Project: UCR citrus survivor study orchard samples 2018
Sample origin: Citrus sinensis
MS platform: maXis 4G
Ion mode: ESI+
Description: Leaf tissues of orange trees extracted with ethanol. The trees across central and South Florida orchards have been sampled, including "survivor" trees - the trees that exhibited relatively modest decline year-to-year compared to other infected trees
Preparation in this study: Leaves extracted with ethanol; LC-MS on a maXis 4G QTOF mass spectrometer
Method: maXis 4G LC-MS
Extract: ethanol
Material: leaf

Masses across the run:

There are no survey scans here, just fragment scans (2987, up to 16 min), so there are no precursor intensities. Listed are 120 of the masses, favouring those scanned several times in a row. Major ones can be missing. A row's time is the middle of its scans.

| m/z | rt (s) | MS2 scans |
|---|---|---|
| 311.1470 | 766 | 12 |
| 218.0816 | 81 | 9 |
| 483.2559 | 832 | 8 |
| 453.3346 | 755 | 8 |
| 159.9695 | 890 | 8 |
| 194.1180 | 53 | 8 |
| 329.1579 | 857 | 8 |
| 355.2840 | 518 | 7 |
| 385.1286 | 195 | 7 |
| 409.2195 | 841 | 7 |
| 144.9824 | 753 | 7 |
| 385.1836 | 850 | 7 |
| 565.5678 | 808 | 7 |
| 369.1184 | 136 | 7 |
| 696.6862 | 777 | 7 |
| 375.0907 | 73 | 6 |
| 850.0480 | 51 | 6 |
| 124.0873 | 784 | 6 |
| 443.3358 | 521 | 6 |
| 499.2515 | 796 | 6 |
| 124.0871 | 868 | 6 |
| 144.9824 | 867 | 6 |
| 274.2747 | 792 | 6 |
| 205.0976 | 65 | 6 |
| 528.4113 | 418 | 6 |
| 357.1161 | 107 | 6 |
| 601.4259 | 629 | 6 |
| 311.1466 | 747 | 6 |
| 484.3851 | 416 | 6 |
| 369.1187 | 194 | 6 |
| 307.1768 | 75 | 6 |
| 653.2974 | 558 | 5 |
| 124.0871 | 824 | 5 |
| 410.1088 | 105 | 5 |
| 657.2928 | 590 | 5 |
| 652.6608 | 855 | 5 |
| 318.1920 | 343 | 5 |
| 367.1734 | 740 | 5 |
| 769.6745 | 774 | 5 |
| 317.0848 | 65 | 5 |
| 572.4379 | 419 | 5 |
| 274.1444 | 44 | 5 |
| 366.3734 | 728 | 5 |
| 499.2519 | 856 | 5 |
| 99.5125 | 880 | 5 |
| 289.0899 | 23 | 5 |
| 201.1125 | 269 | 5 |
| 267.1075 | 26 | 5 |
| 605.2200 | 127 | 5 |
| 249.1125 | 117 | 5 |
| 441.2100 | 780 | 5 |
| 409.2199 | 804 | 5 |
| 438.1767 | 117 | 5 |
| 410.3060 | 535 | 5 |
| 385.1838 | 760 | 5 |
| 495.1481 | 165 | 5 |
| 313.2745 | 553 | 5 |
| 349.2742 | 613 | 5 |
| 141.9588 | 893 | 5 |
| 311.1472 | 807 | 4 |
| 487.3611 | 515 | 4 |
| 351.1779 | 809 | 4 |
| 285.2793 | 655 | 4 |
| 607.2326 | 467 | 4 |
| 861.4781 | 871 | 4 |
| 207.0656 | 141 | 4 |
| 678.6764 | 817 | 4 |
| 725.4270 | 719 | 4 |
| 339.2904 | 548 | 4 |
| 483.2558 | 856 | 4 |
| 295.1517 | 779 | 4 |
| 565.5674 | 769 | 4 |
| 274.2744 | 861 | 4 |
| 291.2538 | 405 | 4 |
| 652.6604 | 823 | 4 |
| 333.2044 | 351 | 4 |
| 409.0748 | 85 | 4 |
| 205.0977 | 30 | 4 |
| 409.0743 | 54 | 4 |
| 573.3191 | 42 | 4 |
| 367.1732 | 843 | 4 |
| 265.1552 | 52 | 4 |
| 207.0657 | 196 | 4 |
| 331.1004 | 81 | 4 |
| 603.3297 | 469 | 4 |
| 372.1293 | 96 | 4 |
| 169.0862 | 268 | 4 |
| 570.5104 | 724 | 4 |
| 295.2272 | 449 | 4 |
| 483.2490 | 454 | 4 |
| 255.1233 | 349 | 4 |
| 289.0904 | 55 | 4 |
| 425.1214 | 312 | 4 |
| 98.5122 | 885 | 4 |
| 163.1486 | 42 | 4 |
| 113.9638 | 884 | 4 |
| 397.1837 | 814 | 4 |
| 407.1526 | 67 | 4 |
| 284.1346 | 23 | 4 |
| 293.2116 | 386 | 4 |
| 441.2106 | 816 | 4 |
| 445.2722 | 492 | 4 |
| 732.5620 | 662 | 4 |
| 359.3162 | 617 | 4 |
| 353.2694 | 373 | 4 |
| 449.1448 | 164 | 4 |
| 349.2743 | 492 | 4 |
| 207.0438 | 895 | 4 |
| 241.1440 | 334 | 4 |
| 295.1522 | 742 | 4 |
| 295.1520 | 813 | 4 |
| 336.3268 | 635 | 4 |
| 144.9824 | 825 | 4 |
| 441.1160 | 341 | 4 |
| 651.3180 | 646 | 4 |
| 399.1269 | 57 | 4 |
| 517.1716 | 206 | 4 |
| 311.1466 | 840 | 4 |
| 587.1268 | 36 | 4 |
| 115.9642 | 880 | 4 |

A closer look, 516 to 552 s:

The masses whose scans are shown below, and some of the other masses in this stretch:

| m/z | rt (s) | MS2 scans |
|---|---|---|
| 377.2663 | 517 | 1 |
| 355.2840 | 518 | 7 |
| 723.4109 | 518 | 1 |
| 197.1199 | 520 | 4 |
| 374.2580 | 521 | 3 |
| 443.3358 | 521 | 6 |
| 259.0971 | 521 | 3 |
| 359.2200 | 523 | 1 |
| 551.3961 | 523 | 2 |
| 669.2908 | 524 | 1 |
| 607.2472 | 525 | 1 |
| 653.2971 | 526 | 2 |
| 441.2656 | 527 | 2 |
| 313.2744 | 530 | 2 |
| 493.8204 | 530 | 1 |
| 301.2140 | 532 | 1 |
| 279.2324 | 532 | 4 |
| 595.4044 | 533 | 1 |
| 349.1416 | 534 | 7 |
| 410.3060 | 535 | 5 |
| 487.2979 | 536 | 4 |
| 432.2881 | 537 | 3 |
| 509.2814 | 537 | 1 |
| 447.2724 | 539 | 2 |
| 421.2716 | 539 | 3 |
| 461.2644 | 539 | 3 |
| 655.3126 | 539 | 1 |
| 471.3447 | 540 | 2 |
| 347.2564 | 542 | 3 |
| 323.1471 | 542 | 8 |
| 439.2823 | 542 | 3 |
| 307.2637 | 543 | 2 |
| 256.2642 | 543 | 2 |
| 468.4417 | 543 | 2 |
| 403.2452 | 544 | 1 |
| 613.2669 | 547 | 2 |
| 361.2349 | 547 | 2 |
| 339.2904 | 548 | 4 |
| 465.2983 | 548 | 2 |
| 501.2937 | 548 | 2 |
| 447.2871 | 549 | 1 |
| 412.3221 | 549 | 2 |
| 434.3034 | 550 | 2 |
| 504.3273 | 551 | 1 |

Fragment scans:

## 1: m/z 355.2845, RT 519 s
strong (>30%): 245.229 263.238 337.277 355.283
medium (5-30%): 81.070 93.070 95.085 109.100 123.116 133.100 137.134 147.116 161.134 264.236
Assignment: MG 18:2, C21H38O4, [M+H]+ (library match).
Peaks:
  81.070: C6H9+
  93.070: C7H9+
  95.085: C7H11+
  123.116: C9H15+
  133.100: C10H13+
  137.134: C10H17+
  147.116: C11H15+
  161.134: C12H17+
  263.238: C18H31O+ (loss of C3H8O3)
  355.283: C21H39O4+ (precursor)

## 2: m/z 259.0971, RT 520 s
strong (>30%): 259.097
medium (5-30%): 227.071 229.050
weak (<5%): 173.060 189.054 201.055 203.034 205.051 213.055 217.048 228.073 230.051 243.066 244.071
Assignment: The ion is C15H15O4+. Estimated probability 1.00.
Peaks:
  173.060: C11H9O2+ (loss of C4H6O2)
  189.054: C11H9O3+ (loss of C4H6O)
  201.055: C12H9O3+ (loss of C3H6O)
  203.034: C11H7O4+ (loss of C4H8)
  205.051: C11H9O4+ (loss of C4H6)
  213.055: C13H9O3+ (loss of C2H6O)
  227.071: C14H11O3+ (loss of CH4O)
  229.050: C13H9O4+ (loss of C2H6)
  243.066: C14H11O4+ (loss of CH4)
  259.097: C15H15O4+ (precursor)

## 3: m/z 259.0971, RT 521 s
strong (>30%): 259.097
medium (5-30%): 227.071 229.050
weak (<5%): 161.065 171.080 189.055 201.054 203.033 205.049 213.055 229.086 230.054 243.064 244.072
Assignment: Likely formula C15H14O4 ([M+H]+, ion C15H15O4+). Estimated probability 0.91.
Ranked candidates for C15H14O4 [M+H]+:
  Xanthoxyletin, COc1c2c(cc3oc(=O)ccc13)OC(C)(C)C=C2 (24%)
  5-Methoxyseselin, COc1cc2c(c3oc(=O)ccc13)C=CC(C)(C)O2 (7%)
  not listed (69%)
Peaks:
  171.080: C12H11O+ (loss of C3H4O3)
  189.055: C11H9O3+ (loss of C4H6O)
  205.049: C11H9O4+ (loss of C4H6)
  213.055: C13H9O3+ (loss of C2H6O)
  227.071: C14H11O3+ (loss of CH4O)
  229.050: C13H9O4+ (loss of C2H6)
  229.086: C14H13O3+ (loss of CH2O)
  259.097: C15H15O4+ (precursor)

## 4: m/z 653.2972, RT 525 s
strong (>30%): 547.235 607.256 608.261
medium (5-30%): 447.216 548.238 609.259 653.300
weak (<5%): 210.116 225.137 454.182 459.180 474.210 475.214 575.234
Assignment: Likely formula C37H40N4O7 ([M+H]+, ion C37H41N4O7+). Estimated probability 0.95.
Peaks:
  447.216: C28H31O5+
  475.214: C30H27N4O2+
  547.235: C33H31N4O4+
  607.256: C35H35N4O6+ (loss of C2H6O)
  653.300: C37H41N4O7+ (precursor)

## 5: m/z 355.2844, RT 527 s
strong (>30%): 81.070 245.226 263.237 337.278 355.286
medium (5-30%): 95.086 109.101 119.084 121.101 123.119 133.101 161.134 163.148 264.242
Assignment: Likely formula C21H38O4 ([M+H]+, ion C21H39O4+). Estimated probability 0.96.
Peaks:
  81.070: C6H9+
  95.086: C7H11+
  109.101: C8H13+
  121.101: C9H13+
  133.101: C10H13+
  163.148: C12H19+
  245.226: C18H29+
  263.237: C18H31O+ (loss of C3H8O3)
  355.286: C21H39O4+ (precursor)

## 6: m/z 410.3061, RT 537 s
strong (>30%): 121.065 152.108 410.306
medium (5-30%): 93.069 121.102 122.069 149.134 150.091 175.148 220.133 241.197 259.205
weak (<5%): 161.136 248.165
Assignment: Likely formula C27H39NO2 ([M+H]+, ion C27H40NO2+). Estimated probability 0.87.
Peaks:
  121.065: C8H9O+
  121.102: C9H13+
  150.091: C9H12NO+
  152.108: C9H14NO+
  175.148: C13H19+
  220.133: C13H18NO2+
  248.165: C15H22NO2+
  259.205: C18H27O+
  410.306: C27H40NO2+ (precursor)

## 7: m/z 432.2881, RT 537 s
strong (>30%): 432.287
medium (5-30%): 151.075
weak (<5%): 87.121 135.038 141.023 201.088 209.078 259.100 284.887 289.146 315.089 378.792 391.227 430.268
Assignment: Elutes with scan 6, and the two masses fit one molecule, C27H39NO2, as [M+H]+ there and [M+Na]+ here. So this ion is probably C27H39NNaO2+.
Peaks:
  151.075: C9H11O2+
  201.088: C11H14NaO2+
  432.287: C27H39NNaO2+ (precursor)

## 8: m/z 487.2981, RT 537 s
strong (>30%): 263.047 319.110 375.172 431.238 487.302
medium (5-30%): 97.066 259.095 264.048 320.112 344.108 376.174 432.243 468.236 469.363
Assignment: Likely formula C29H43O4P ([M+H]+, ion C29H44O4P+). A better scan would help confirm this. Estimated probability 0.72.
Ranked candidates for C29H43O4P [M+H]+:
  CC(C)(C)c1cc2c(c(C(C)(C)C)c1)OP(=O)(O)Oc1c(cc(C(C)(C)C)cc1C(C)(C)C)C2 (27%)
  not listed (73%)
Peaks:
  263.047: C13H12O4P+
  319.110: C17H20O4P+
  375.172: C21H28O4P+
  487.302: C29H44O4P+ (precursor)

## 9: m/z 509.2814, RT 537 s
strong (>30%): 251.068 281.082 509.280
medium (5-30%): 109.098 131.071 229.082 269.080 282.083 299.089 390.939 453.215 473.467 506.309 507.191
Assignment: Comes out with scan 8, and the two masses fit one molecule, C29H43O4P, as [M+H]+ there and [M+Na]+ here. So this ion is probably C29H43NaO4P+.

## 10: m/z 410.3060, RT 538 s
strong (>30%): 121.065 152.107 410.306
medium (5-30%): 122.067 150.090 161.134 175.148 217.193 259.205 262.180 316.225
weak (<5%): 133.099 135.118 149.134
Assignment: Best ion formula, uncertain: C27H40NO2+. A better scan would help confirm this. Estimated probability 0.83.
Peaks:
  121.065: C8H9O+
  135.118: C10H15+
  152.107: C9H14NO+
  175.148: C13H19+
  262.180: C16H24NO2+
  410.306: C27H40NO2+ (precursor)

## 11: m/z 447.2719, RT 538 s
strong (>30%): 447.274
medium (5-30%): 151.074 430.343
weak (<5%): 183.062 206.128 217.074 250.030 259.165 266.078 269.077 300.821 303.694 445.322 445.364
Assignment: Best ion formula, uncertain: C24H40NaO6+. A better scan would help confirm this.

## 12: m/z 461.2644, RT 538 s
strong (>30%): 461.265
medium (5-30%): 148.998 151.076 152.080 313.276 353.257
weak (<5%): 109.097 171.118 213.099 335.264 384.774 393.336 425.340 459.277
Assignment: Best ion formula, uncertain: C21H43NaO7P+. A better scan would help confirm this.

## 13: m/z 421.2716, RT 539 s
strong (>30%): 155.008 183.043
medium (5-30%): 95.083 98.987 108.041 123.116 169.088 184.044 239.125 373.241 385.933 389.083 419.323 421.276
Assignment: Best ion formula, uncertain: C21H42O6P+. A better scan would help confirm this. Estimated probability 0.70.
Ranked candidates for C21H41O6P [M+H]+:
  CPA(18:0/0:0), CCCCCCCCCCCCCCCCCC(=O)OCC1COP(=O)(O)O1 (13%)
  CCCCCCCCCCCCCCCC(=O)OC=CCOP(=O)(O)OCC (8%)
  CCCCCCCC=CCCCCCCCCC1OCC(COP(=O)(O)O)O1 (6%)
  not listed (73%)
Peaks:
  123.116: C9H15+
  183.043: C5H12O5P+
  421.276: C21H42O6P+ (precursor)

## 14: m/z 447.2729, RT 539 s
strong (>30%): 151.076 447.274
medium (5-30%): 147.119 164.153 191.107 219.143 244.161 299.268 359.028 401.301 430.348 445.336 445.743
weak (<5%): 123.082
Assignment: Best ion formula, uncertain: C24H40NaO6+. A better scan would help confirm this. Estimated probability 0.75.
Peaks:
  151.076: C9H11O2+
  191.107: C12H15O2+
  447.274: C24H40NaO6+ (precursor)

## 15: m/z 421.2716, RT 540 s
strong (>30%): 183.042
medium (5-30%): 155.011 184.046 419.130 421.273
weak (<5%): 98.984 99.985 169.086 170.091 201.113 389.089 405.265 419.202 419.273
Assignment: Best ion formula, uncertain: C21H42O6P+. A better scan would help confirm this. Estimated probability 0.70.
Ranked candidates for C21H41O6P [M+H]+:
  CPA(18:0/0:0), CCCCCCCCCCCCCCCCCC(=O)OCC1COP(=O)(O)O1 (13%)
  CCCCCCCCCCCCCCCC(=O)OC=CCOP(=O)(O)OCC (8%)
  CCCCCCCC=CCCCCCCCCC1OCC(COP(=O)(O)O)O1 (6%)
  not listed (73%)
Peaks:
  98.984: H4O4P+
  155.011: C3H8O5P+
  183.042: C5H12O5P+
  421.273: C21H42O6P+ (precursor)

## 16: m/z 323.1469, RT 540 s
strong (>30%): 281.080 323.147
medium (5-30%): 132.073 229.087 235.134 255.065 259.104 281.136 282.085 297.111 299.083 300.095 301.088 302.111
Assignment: Mass differences fit C2H2O to 281.136.

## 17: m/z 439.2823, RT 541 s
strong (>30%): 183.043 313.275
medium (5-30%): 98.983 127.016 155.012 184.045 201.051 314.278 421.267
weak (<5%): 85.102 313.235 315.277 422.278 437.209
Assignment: [M+H]+ of C21H43O7P; a weak lead is CCCCCCCCCCCCCCCC(=O)OCC(O)COP(=O)(O)OCC or something close to it. Estimated probability 0.66.
Peaks:
  127.016: C2H8O4P+
  183.043: C5H12O5P+
  313.275: C19H37O3+

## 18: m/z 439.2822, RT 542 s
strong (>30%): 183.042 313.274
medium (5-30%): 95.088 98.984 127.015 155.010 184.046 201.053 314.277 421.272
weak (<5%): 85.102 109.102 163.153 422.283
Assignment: [M+H]+ of C21H43O7P; a weak lead is CCCCCCCCCCCCCCCC(=O)OCC(O)COP(=O)(O)OCC or something close to it. Estimated probability 0.66. Likely class: Glycerophospholipids.
Peaks:
  98.984: H4O4P+
  127.015: C2H8O4P+
  155.010: C3H8O5P+
  183.042: C5H12O5P+
  201.053: C5H14O6P+
  313.274: C19H37O3+
  421.272: C21H42O6P+ (loss of H2O)

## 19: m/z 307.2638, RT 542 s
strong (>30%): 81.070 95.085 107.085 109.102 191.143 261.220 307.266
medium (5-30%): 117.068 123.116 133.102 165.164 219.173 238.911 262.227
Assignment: Small ions: 165.164 C12H21+, 95.085 C7H11+, 81.070 C6H9+.

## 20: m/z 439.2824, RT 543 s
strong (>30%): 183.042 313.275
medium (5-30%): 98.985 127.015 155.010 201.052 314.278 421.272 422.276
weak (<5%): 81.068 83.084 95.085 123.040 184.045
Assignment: [M+H]+ of C21H43O7P; a weak lead is CCCCCCCCCCCCCCCC(=O)OCC(O)COP(=O)(O)OCC or something close to it. Estimated probability 0.66. Likely class: Glycerophospholipids.
Peaks:
  98.985: H4O4P+
  127.015: C2H8O4P+
  155.010: C3H8O5P+
  183.042: C5H12O5P+
  201.052: C5H14O6P+
  421.272: C21H42O6P+ (loss of H2O)

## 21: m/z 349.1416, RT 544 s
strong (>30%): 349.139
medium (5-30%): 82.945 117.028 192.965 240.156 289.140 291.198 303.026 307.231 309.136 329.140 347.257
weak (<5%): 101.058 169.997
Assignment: No annotation.

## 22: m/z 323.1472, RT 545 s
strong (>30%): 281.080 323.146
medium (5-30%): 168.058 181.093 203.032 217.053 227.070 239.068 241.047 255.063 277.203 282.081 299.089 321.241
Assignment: No annotation.

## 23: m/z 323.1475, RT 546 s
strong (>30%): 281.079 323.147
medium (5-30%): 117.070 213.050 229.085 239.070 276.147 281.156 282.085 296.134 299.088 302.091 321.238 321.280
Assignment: Small ions: 117.070 C9H9+.

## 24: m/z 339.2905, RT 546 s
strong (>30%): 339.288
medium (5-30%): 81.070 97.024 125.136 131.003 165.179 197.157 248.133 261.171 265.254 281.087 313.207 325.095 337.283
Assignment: Best ion formula, uncertain: C21H39O3+. A better scan would help confirm this. Much of the strong signal is not assigned to this ion.

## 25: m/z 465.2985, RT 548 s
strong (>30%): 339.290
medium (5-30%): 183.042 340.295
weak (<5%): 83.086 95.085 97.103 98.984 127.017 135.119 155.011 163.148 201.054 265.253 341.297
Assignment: Likely formula C23H45O7P ([M+H]+, ion C23H46O7P+). Estimated probability 0.98.
Ranked candidates for C23H45O7P [M+H]+:
  CCCCCCCCC=CCCCCCCCC(=O)OCC(O)COP(=O)(O)OCC (48%)
  CCCCCCCCC=CCCCCCCCC(=O)OCC(O)COP(=O)(OC)OC (19%)
  not listed (33%)
Peaks:
  183.042: C5H12O5P+
  339.290: C21H39O3+

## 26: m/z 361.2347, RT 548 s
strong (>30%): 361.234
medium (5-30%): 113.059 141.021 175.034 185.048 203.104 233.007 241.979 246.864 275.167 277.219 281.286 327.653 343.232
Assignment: Best ion formula, uncertain: C20H34NaO4+. A better scan would help confirm this. Much of the strong signal is not assigned to this ion.

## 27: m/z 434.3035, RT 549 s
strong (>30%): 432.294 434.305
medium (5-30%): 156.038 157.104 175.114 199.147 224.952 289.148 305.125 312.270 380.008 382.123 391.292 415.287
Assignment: The ion is C27H41NNaO2+. This ion alone may not settle the call.

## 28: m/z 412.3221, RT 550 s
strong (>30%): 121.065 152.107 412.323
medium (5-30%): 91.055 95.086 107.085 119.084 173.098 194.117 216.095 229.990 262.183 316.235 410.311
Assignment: The ion is C27H42NO2+. Estimated probability 0.94.
Peaks:
  95.086: C7H11+
  107.085: C8H11+
  121.065: C8H9O+
  152.107: C9H14NO+
  412.323: C27H42NO2+ (precursor)

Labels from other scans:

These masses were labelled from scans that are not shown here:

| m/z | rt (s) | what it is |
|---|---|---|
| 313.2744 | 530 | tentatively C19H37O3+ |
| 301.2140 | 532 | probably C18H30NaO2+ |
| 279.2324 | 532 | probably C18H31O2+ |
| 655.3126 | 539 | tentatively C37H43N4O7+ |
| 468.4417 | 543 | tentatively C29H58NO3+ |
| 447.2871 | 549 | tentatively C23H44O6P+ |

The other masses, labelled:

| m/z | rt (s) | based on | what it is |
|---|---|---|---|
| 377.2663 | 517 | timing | probably [M+Na]+ of the molecule that gives 355.2840 (putatively MG 18:2), though it lies in a PEG-type series |
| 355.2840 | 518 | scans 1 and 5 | putatively MG 18:2, C21H38O4 [M+H]+, though it lies in a PEG-type series |
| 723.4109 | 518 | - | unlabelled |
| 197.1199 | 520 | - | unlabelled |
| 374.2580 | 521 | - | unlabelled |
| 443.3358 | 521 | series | probably a PEG-type polymer or detergent, one of a series with steps of C2H4O |
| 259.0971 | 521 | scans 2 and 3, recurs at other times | probably C15H14O4 [M+H]+ (perhaps background, or a peak's tail) |
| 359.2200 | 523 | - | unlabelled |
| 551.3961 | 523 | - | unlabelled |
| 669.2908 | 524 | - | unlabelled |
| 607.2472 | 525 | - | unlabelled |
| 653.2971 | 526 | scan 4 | probably C37H40N4O7 [M+H]+ |
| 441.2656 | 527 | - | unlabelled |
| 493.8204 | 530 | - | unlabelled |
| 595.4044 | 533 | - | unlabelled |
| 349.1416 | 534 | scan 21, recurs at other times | unlabelled (perhaps background, or a peak's tail) |
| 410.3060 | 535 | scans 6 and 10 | probably C27H39NO2 [M+H]+ |
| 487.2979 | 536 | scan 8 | probably C29H43O4P [M+H]+ |
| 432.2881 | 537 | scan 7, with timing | probably [M+Na]+ of the molecule that gives 410.3060 (C27H39NO2) |
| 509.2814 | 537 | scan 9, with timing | probably [M+Na]+ of the molecule that gives 487.2979 (C29H43O4P) |
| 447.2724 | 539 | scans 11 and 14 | tentatively C24H40NaO6+ |
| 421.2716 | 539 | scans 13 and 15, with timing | probably [M+H-H2O]+ of the molecule that gives 439.2823 (tentatively CCCCCCCCCCCCCCCC(=O)OCC(O)COP(=O)(O)OCC or an isomer) |
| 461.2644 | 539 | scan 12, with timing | probably [M+Na]+ of the molecule that gives 439.2823 (tentatively CCCCCCCCCCCCCCCC(=O)OCC(O)COP(=O)(O)OCC or an isomer) |
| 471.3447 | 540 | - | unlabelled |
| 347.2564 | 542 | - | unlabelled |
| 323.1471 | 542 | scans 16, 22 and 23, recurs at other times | unlabelled (perhaps background, or a peak's tail) |
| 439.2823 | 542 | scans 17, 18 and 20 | tentatively CCCCCCCCCCCCCCCC(=O)OCC(O)COP(=O)(O)OCC or an isomer, C21H43O7P [M+H]+ |
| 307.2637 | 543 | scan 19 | unlabelled |
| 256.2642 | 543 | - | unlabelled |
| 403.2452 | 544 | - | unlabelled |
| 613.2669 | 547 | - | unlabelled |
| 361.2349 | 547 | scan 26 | tentatively C20H34NaO4+ (the spectrum may be mixed) |
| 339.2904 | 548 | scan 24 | tentatively C21H39O3+ (the spectrum may be mixed) |
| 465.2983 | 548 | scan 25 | probably C23H45O7P [M+H]+ |
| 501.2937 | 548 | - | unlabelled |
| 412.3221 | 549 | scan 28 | C27H42NO2+ |
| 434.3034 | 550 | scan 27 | probably C27H41NNaO2+ |
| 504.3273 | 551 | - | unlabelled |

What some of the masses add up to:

- At 518 s, 2 masses probably come from one molecule, putatively MG 18:2 (C21H38O4), though it lies in a PEG-type series: 355.2840 [M+H]+ and 377.2663 [M+Na]+.
- At 535 s, 2 masses probably come from one molecule, C27H39NO2: 410.3060 [M+H]+ and 432.2881 [M+Na]+.
- At 536 s, 2 masses probably come from one molecule, C29H43O4P: 487.2979 [M+H]+ and 509.2814 [M+Na]+.
- At 542 s, 3 masses probably come from one molecule, tentatively CCCCCCCCCCCCCCCC(=O)OCC(O)COP(=O)(O)OCC or an isomer (C21H43O7P): 439.2823 [M+H]+, 461.2644 [M+Na]+ and 421.2716 [M+H-H2O]+.